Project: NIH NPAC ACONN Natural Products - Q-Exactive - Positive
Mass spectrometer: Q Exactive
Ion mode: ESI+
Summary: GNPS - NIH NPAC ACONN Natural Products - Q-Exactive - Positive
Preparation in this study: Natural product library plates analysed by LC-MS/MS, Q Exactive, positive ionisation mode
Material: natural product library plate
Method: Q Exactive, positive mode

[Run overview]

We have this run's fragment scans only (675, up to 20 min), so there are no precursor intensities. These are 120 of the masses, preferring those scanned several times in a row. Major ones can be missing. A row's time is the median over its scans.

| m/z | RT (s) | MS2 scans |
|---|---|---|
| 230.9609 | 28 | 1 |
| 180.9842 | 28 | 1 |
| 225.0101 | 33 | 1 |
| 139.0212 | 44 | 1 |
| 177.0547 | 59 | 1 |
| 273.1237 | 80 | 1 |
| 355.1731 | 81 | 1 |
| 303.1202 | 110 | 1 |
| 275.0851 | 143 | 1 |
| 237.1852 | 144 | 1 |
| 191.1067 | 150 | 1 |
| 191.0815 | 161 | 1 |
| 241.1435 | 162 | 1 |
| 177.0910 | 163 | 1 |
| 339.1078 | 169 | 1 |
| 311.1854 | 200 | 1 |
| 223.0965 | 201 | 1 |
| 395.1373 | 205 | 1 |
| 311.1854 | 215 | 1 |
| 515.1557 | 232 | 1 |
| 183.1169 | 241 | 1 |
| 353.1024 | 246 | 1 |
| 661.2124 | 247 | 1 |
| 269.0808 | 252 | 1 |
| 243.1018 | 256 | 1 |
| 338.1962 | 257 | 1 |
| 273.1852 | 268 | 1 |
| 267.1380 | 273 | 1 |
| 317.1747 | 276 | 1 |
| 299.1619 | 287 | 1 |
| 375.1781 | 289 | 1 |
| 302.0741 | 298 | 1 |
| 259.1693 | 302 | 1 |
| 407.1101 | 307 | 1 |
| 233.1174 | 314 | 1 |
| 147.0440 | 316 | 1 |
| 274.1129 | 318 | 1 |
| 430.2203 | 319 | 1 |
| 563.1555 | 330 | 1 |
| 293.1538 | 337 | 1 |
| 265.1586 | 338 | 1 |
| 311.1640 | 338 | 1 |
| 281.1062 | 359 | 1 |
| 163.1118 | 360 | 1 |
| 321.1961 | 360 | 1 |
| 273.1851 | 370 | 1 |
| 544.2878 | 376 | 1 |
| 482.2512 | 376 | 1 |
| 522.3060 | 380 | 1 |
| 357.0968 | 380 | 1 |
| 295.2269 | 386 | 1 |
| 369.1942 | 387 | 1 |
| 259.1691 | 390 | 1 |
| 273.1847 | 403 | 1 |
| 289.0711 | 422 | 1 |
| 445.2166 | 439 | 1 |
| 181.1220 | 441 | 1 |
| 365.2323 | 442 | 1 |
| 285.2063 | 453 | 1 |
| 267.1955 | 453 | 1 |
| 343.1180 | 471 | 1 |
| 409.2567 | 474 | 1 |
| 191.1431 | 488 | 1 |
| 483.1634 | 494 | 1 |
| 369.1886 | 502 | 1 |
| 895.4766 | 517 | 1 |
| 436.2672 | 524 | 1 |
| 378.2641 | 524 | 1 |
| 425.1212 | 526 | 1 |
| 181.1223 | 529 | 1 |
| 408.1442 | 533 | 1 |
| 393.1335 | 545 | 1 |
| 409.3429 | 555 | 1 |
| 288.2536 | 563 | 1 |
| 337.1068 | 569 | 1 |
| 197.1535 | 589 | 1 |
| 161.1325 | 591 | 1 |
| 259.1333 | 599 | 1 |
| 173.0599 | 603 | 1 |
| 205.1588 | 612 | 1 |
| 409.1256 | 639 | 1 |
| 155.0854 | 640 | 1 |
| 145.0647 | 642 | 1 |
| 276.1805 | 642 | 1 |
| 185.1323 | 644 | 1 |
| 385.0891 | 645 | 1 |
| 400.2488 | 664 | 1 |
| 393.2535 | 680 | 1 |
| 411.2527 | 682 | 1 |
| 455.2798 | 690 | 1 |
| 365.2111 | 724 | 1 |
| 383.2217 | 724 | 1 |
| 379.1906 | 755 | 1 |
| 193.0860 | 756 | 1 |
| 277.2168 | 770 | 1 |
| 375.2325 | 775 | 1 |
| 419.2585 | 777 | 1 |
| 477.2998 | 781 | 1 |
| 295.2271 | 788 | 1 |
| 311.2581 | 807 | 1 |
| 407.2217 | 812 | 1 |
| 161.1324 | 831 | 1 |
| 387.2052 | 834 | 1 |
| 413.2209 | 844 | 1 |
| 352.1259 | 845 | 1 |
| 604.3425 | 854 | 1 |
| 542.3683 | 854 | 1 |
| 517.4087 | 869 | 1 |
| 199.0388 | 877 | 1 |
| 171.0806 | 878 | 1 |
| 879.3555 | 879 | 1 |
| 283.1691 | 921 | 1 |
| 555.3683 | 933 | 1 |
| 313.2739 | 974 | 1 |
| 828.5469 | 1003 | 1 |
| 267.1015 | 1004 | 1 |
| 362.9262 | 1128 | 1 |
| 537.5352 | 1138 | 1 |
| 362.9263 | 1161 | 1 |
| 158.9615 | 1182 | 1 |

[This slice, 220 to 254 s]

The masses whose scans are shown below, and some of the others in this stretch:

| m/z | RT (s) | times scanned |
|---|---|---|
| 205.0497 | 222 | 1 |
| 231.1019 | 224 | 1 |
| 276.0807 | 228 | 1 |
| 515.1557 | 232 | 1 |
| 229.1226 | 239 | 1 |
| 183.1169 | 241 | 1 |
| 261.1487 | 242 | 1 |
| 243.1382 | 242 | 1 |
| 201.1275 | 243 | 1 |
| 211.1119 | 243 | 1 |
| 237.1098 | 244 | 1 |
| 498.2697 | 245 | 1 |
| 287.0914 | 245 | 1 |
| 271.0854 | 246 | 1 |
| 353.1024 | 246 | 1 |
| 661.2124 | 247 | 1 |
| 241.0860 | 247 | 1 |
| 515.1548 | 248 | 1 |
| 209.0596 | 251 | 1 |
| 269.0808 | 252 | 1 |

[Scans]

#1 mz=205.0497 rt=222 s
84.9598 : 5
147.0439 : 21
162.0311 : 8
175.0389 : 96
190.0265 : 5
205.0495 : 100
The ion is C11H9O4+.
Assigned peaks: m/z 205.0495 C11H9O4+ (precursor); m/z 175.0389 C10H7O3+ loss of CH2O; m/z 147.0439 C9H7O2+ loss of C2H2O2

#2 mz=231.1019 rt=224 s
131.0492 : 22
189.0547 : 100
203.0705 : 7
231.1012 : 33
The ion is C14H15O3+. Class: Coumarins and derivatives.
Assigned peaks: m/z 231.1012 C14H15O3+ (precursor); m/z 203.0705 C12H11O3+ loss of C2H4; m/z 189.0547 C11H9O3+ loss of C3H6; m/z 131.0492 C9H7O+

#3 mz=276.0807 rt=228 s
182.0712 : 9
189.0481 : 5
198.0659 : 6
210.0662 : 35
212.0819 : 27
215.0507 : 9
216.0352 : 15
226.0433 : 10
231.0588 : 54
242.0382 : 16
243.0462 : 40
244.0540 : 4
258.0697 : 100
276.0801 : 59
[M+H]+ of C13H13N3O2S; a weak lead is Collismycin A, COc1cc(-c2ccccn2)nc(C=NO)c1SC or something close to it. Class: Pyridines and derivatives.
Candidates for C13H13N3O2S [M+H]+, with the chance of each: Collismycin A, COc1cc(-c2ccccn2)nc(C=NO)c1SC, p=0.37; something else, p=0.63
Assigned peaks: m/z 276.0801 C13H14N3O2S+ (precursor); m/z 258.0697 C13H12N3OS+ loss of H2O; m/z 244.0540 C12H10N3OS+ loss of CH4O; m/z 243.0462 C12H9N3OS+•; m/z 242.0382 C12H8N3OS+; m/z 231.0588 C12H11N2OS+ loss of CH3NO; m/z 226.0433 C12H8N3S+; m/z 216.0352 C11H8N2OS+•; m/z 212.0819 C12H10N3O+ loss of CH4OS; m/z 210.0662 C12H8N3O+; m/z 198.0659 C11H8N3O+ loss of C2H6OS; m/z 189.0481 C10H9N2S+ loss of C3H5NO2; m/z 182.0712 C11H8N3+ loss of C2H6O2S

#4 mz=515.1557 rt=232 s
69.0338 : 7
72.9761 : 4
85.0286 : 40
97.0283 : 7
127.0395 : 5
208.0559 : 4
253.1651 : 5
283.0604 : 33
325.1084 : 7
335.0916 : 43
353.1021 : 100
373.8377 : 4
The ion is C26H27O11+.
Assigned peaks: m/z 353.1021 C20H17O6+; m/z 335.0916 C20H15O5+; m/z 283.0604 C16H11O5+; m/z 127.0395 C6H7O3+; m/z 97.0283 C5H5O2+; m/z 85.0286 C4H5O2+; m/z 69.0338 C4H5O+

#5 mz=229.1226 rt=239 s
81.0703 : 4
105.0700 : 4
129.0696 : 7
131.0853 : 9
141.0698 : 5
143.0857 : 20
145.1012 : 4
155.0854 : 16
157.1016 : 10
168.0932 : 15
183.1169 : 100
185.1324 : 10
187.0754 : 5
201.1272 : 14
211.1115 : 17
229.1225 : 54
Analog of Dehydrocostus lactone (C=C1C(=O)OC2C1CCC(=C)C1CCC(=C)C12); mass difference -2.0157, -H2. So [M+H]+ of C15H16O2. Reads as two fewer hydrogens (one more ring or double bond). The formula is firmer than the structure.
Assigned peaks: m/z 229.1225 C15H17O2+ (precursor); m/z 211.1115 C15H15O+ loss of H2O; m/z 201.1272 C14H17O+ loss of CO; m/z 187.0754 C12H11O2+ loss of C3H6; m/z 185.1324 C14H17+ loss of CO2; m/z 183.1169 C14H15+ loss of CH2O2; m/z 168.0932 C13H12+•; m/z 157.1016 C12H13+ loss of C3H4O2; m/z 155.0854 C12H11+ loss of C3H6O2; m/z 145.1012 C11H13+ loss of C4H4O2; m/z 143.0857 C11H11+ loss of C4H6O2; m/z 141.0698 C11H9+ loss of C4H8O2; m/z 131.0853 C10H11+ loss of C5H6O2; m/z 129.0696 C10H9+; m/z 105.0700 C8H9+; m/z 81.0703 C6H9+

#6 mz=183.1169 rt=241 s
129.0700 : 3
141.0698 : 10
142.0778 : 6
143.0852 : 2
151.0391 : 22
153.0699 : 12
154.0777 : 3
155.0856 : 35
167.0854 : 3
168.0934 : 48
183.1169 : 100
The ion is C14H15+.
Assigned peaks: m/z 183.1169 C14H15+ (precursor); m/z 168.0934 C13H12+•; m/z 167.0854 C13H11+ loss of CH4; m/z 155.0856 C12H11+ loss of C2H4; m/z 153.0699 C12H9+ loss of C2H6; m/z 143.0852 C11H11+ loss of C3H4; m/z 142.0778 C11H10+•; m/z 141.0698 C11H9+ loss of C3H6; m/z 129.0700 C10H9+ loss of C4H6

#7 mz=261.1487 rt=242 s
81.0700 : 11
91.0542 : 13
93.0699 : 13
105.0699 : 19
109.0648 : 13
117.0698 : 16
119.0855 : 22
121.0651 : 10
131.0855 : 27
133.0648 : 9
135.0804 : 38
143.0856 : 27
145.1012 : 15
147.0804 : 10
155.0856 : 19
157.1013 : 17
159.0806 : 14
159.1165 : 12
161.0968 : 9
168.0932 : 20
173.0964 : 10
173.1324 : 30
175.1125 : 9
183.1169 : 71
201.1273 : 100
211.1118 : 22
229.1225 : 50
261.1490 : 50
The ion is C16H21O3+. Class: Prenol lipids.
Assigned peaks: m/z 261.1490 C16H21O3+ (precursor); m/z 229.1225 C15H17O2+ loss of CH4O; m/z 211.1118 C15H15O+; m/z 201.1273 C14H17O+ loss of C2H4O2; m/z 183.1169 C14H15+ loss of C2H6O3; m/z 175.1125 C12H15O+ loss of C4H6O2; m/z 173.1324 C13H17+ loss of C3H4O3; m/z 173.0964 C12H13O+ loss of C4H8O2; m/z 168.0932 C13H12+•; m/z 161.0968 C11H13O+; m/z 159.1165 C12H15+; m/z 159.0806 C11H11O+; m/z 157.1013 C12H13+; m/z 155.0856 C12H11+; m/z 147.0804 C10H11O+; m/z 145.1012 C11H13+; m/z 143.0856 C11H11+; m/z 135.0804 C9H11O+; m/z 133.0648 C9H9O+; m/z 131.0855 C10H11+; m/z 121.0651 C8H9O+; m/z 119.0855 C9H11+; m/z 117.0698 C9H9+; m/z 109.0648 C7H9O+; m/z 105.0699 C8H9+; m/z 93.0699 C7H9+; m/z 91.0542 C7H7+; m/z 81.0700 C6H9+

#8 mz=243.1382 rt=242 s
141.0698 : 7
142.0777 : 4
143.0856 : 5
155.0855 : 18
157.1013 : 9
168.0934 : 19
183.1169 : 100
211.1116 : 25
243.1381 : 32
The ion is C16H19O2+.
Assigned peaks: m/z 243.1381 C16H19O2+ (precursor); m/z 211.1116 C15H15O+ loss of CH4O; m/z 183.1169 C14H15+ loss of C2H4O2; m/z 168.0934 C13H12+•; m/z 157.1013 C12H13+ loss of C4H6O2; m/z 155.0855 C12H11+ loss of C4H8O2; m/z 143.0856 C11H11+; m/z 141.0698 C11H9+

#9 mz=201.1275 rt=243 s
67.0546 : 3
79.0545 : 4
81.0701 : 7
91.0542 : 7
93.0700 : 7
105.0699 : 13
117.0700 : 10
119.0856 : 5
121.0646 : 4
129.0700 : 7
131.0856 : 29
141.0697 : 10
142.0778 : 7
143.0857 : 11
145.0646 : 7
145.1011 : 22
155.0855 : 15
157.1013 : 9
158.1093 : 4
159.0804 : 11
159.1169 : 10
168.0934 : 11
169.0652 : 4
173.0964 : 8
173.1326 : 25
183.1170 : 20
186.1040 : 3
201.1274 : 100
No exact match. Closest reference: 8a-methyl-3,5-dimethylidene-dodecahydronaphtho[2,3-b]furan-2-one, C=C1C(=O)OC2CC3(C)CCCC(=C)C3CC12 ([M+H-H2O]+ 215.1430), shifted by -14.0157 (-CH2). That gives C14H17O+. The link is tentative.
Assigned peaks: m/z 201.1274 C14H17O+ (precursor); m/z 183.1170 C14H15+ loss of H2O; m/z 173.1326 C13H17+ loss of CO; m/z 173.0964 C12H13O+ loss of C2H4; m/z 168.0934 C13H12+•; m/z 159.1169 C12H15+ loss of C2H2O; m/z 159.0804 C11H11O+ loss of C3H6; m/z 157.1013 C12H13+ loss of C2H4O; m/z 155.0855 C12H11+ loss of C2H6O; m/z 145.1011 C11H13+ loss of C3H4O; m/z 145.0646 C10H9O+ loss of C4H8; m/z 143.0857 C11H11+ loss of C3H6O; m/z 142.0778 C11H10+•; m/z 141.0697 C11H9+ loss of C3H8O; m/z 131.0856 C10H11+ loss of C4H6O; m/z 129.0700 C10H9+ loss of C4H8O; m/z 121.0646 C8H9O+ loss of C6H8; m/z 119.0856 C9H11+ loss of C5H6O; m/z 117.0700 C9H9+ loss of C5H8O; m/z 105.0699 C8H9+ loss of C6H8O; m/z 93.0700 C7H9+; m/z 91.0542 C7H7+; m/z 81.0701 C6H9+; m/z 79.0545 C6H7+; m/z 67.0546 C5H7+

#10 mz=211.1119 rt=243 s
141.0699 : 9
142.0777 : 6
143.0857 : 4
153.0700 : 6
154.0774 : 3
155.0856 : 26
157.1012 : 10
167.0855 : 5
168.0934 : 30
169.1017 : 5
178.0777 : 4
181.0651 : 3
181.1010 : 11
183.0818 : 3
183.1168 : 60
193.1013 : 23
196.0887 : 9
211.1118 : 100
Comes out with scan 5, and together they fit one molecule, C15H16O2, as [M+H]+ there and [M+H-H2O]+ here. So this ion is probably C15H15O+.
Assigned peaks: m/z 211.1118 C15H15O+ (precursor); m/z 196.0887 C14H12O+•; m/z 193.1013 C15H13+ loss of H2O; m/z 183.1168 C14H15+ loss of CO; m/z 181.1010 C14H13+ loss of CH2O; m/z 181.0651 C13H9O+ loss of C2H6; m/z 169.1017 C13H13+ loss of C2H2O; m/z 168.0934 C13H12+•; m/z 167.0855 C13H11+ loss of C2H4O; m/z 157.1012 C12H13+ loss of C3H2O; m/z 155.0856 C12H11+ loss of C3H4O; m/z 153.0700 C12H9+ loss of C3H6O; m/z 143.0857 C11H11+ loss of C4H4O; m/z 142.0777 C11H10+•; m/z 141.0699 C11H9+ loss of C4H6O

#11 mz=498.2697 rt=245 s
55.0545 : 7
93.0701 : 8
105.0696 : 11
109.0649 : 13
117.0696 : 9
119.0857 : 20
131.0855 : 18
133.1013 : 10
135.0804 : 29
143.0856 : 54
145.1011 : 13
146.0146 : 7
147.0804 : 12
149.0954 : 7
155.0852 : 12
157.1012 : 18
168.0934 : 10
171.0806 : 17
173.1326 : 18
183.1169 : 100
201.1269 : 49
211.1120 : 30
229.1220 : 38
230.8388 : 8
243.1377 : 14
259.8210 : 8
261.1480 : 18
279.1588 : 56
C25H40NO9+; most likely C25H36O9 as [M+NH4]+. No structure assigned. Class: Prenol lipids.
Assigned peaks: m/z 279.1588 C16H23O4+; m/z 261.1480 C16H21O3+; m/z 243.1377 C16H19O2+; m/z 229.1220 C15H17O2+; m/z 211.1120 C15H15O+; m/z 201.1269 C14H17O+; m/z 183.1169 C14H15+; m/z 173.1326 C13H17+; m/z 171.0806 C12H11O+; m/z 157.1012 C12H13+; m/z 155.0852 C12H11+; m/z 149.0954 C10H13O+; m/z 147.0804 C10H11O+; m/z 145.1011 C11H13+; m/z 143.0856 C11H11+; m/z 135.0804 C9H11O+; m/z 133.1013 C10H13+; m/z 131.0855 C10H11+; m/z 119.0857 C9H11+; m/z 117.0696 C9H9+; m/z 109.0649 C7H9O+; m/z 105.0696 C8H9+; m/z 93.0701 C7H9+; m/z 55.0545 C4H7+

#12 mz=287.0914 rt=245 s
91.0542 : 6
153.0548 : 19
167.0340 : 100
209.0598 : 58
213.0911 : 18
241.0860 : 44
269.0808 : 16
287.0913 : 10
C16H15O5+; most likely C16H14O5 as [M+H]+. No structure assigned. Class: Flavonoids.
Assigned peaks: m/z 287.0913 C16H15O5+ (precursor); m/z 269.0808 C16H13O4+ loss of H2O; m/z 241.0860 C15H13O3+ loss of CH2O2; m/z 213.0911 C14H13O2+ loss of C2H2O3; m/z 209.0598 C14H9O2+ loss of C2H6O3; m/z 167.0340 C8H7O4+; m/z 153.0548 C8H9O3+; m/z 91.0542 C7H7+

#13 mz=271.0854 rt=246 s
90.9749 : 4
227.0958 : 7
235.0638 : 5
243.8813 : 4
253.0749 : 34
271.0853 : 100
Mass differences fit H2O to 253.0749, 2 H2O to 235.0638, CO2 to 227.0958.

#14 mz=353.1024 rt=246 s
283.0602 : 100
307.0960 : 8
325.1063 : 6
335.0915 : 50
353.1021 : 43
The ion is C20H17O6+.
Assigned peaks: m/z 353.1021 C20H17O6+ (precursor); m/z 335.0915 C20H15O5+ loss of H2O; m/z 325.1063 C19H17O5+ loss of CO; m/z 307.0960 C19H15O4+ loss of CH2O2; m/z 283.0602 C16H11O5+ loss of C4H6O

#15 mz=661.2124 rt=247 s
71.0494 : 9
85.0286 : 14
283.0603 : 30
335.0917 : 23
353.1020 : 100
C32H37O15+; most likely C32H36O15 as [M+H]+. No structure assigned.
Assigned peaks: m/z 353.1020 C20H17O6+; m/z 335.0917 C20H15O5+; m/z 283.0603 C16H11O5+; m/z 85.0286 C4H5O2+; m/z 71.0494 C4H7O+

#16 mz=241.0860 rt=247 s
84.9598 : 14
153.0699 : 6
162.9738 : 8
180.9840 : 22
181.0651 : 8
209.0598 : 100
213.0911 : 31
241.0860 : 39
The ion is C15H13O3+.
Assigned peaks: m/z 241.0860 C15H13O3+ (precursor); m/z 213.0911 C14H13O2+ loss of CO; m/z 209.0598 C14H9O2+ loss of CH4O; m/z 181.0651 C13H9O+ loss of C2H4O2; m/z 153.0699 C12H9+ loss of C3H4O3

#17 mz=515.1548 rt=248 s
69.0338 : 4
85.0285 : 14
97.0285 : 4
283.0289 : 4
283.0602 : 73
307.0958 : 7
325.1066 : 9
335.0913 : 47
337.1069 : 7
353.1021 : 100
The ion is C26H27O11+.
Assigned peaks: m/z 353.1021 C20H17O6+; m/z 337.1069 C20H17O5+; m/z 335.0913 C20H15O5+; m/z 325.1066 C19H17O5+; m/z 307.0958 C19H15O4+; m/z 283.0602 C16H11O5+; m/z 283.0289 C8H11O11+; m/z 97.0285 C5H5O2+; m/z 85.0285 C4H5O2+; m/z 69.0338 C4H5O+

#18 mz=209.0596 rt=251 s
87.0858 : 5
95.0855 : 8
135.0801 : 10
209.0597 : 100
Ion formula probably C14H9O2+. This ion alone may not settle the call.

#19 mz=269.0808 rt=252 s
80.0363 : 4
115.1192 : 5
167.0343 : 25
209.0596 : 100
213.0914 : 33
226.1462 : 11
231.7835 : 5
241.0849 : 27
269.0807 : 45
The ion is C16H13O4+.
Candidates, with the chance of each: 7-Hydroxy-6-methoxydihydroflavonol, COc1cc2c(cc1O)OC(c1ccccc1)C(O)C2=O as [M+H-H2O]+, p=0.07; COc1cc2c(cc1O)C(=O)C(=Cc1ccccc1)O2 as [M+H]+ (in silico), p=0.06; something else, p=0.87
Assigned peaks: m/z 269.0807 C16H13O4+ (precursor); m/z 213.0914 C14H13O2+ loss of C2O2; m/z 209.0596 C14H9O2+ loss of C2H4O2; m/z 167.0343 C8H7O4+

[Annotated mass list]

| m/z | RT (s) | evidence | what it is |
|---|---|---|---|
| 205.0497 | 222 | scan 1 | C11H9O4+ |
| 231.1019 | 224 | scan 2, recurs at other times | C14H15O3+ (perhaps background, or a peak's tail) |
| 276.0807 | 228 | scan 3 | tentatively Collismycin A or an isomer, C13H13N3O2S [M+H]+ |
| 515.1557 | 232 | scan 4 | C26H27O11+ |
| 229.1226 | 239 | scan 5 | probably C15H16O2 [M+H]+ |
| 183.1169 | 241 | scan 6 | C14H15+ |
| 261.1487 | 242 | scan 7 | C16H21O3+ |
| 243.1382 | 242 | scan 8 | C16H19O2+ |
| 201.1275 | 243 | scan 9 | C14H17O+ |
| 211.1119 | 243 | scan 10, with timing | probably [M+H-H2O]+ of the molecule that gives 229.1226 (C15H16O2) |
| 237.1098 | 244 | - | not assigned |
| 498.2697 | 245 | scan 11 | probably C25H36O9 [M+NH4]+ |
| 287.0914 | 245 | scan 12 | probably C16H14O5 [M+H]+ |
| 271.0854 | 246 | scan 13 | not assigned |
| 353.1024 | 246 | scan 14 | C20H17O6+ |
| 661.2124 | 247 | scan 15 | probably C32H36O15 [M+H]+ |
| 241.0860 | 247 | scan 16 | C15H13O3+ |
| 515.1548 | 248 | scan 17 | C26H27O11+ |
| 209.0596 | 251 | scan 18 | tentatively C14H9O2+ |
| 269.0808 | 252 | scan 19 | C16H13O4+ |

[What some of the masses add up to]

- At 239 s, 2 masses probably come from one molecule, C15H16O2: 229.1226 [M+H]+ and 211.1119 [M+H-H2O]+.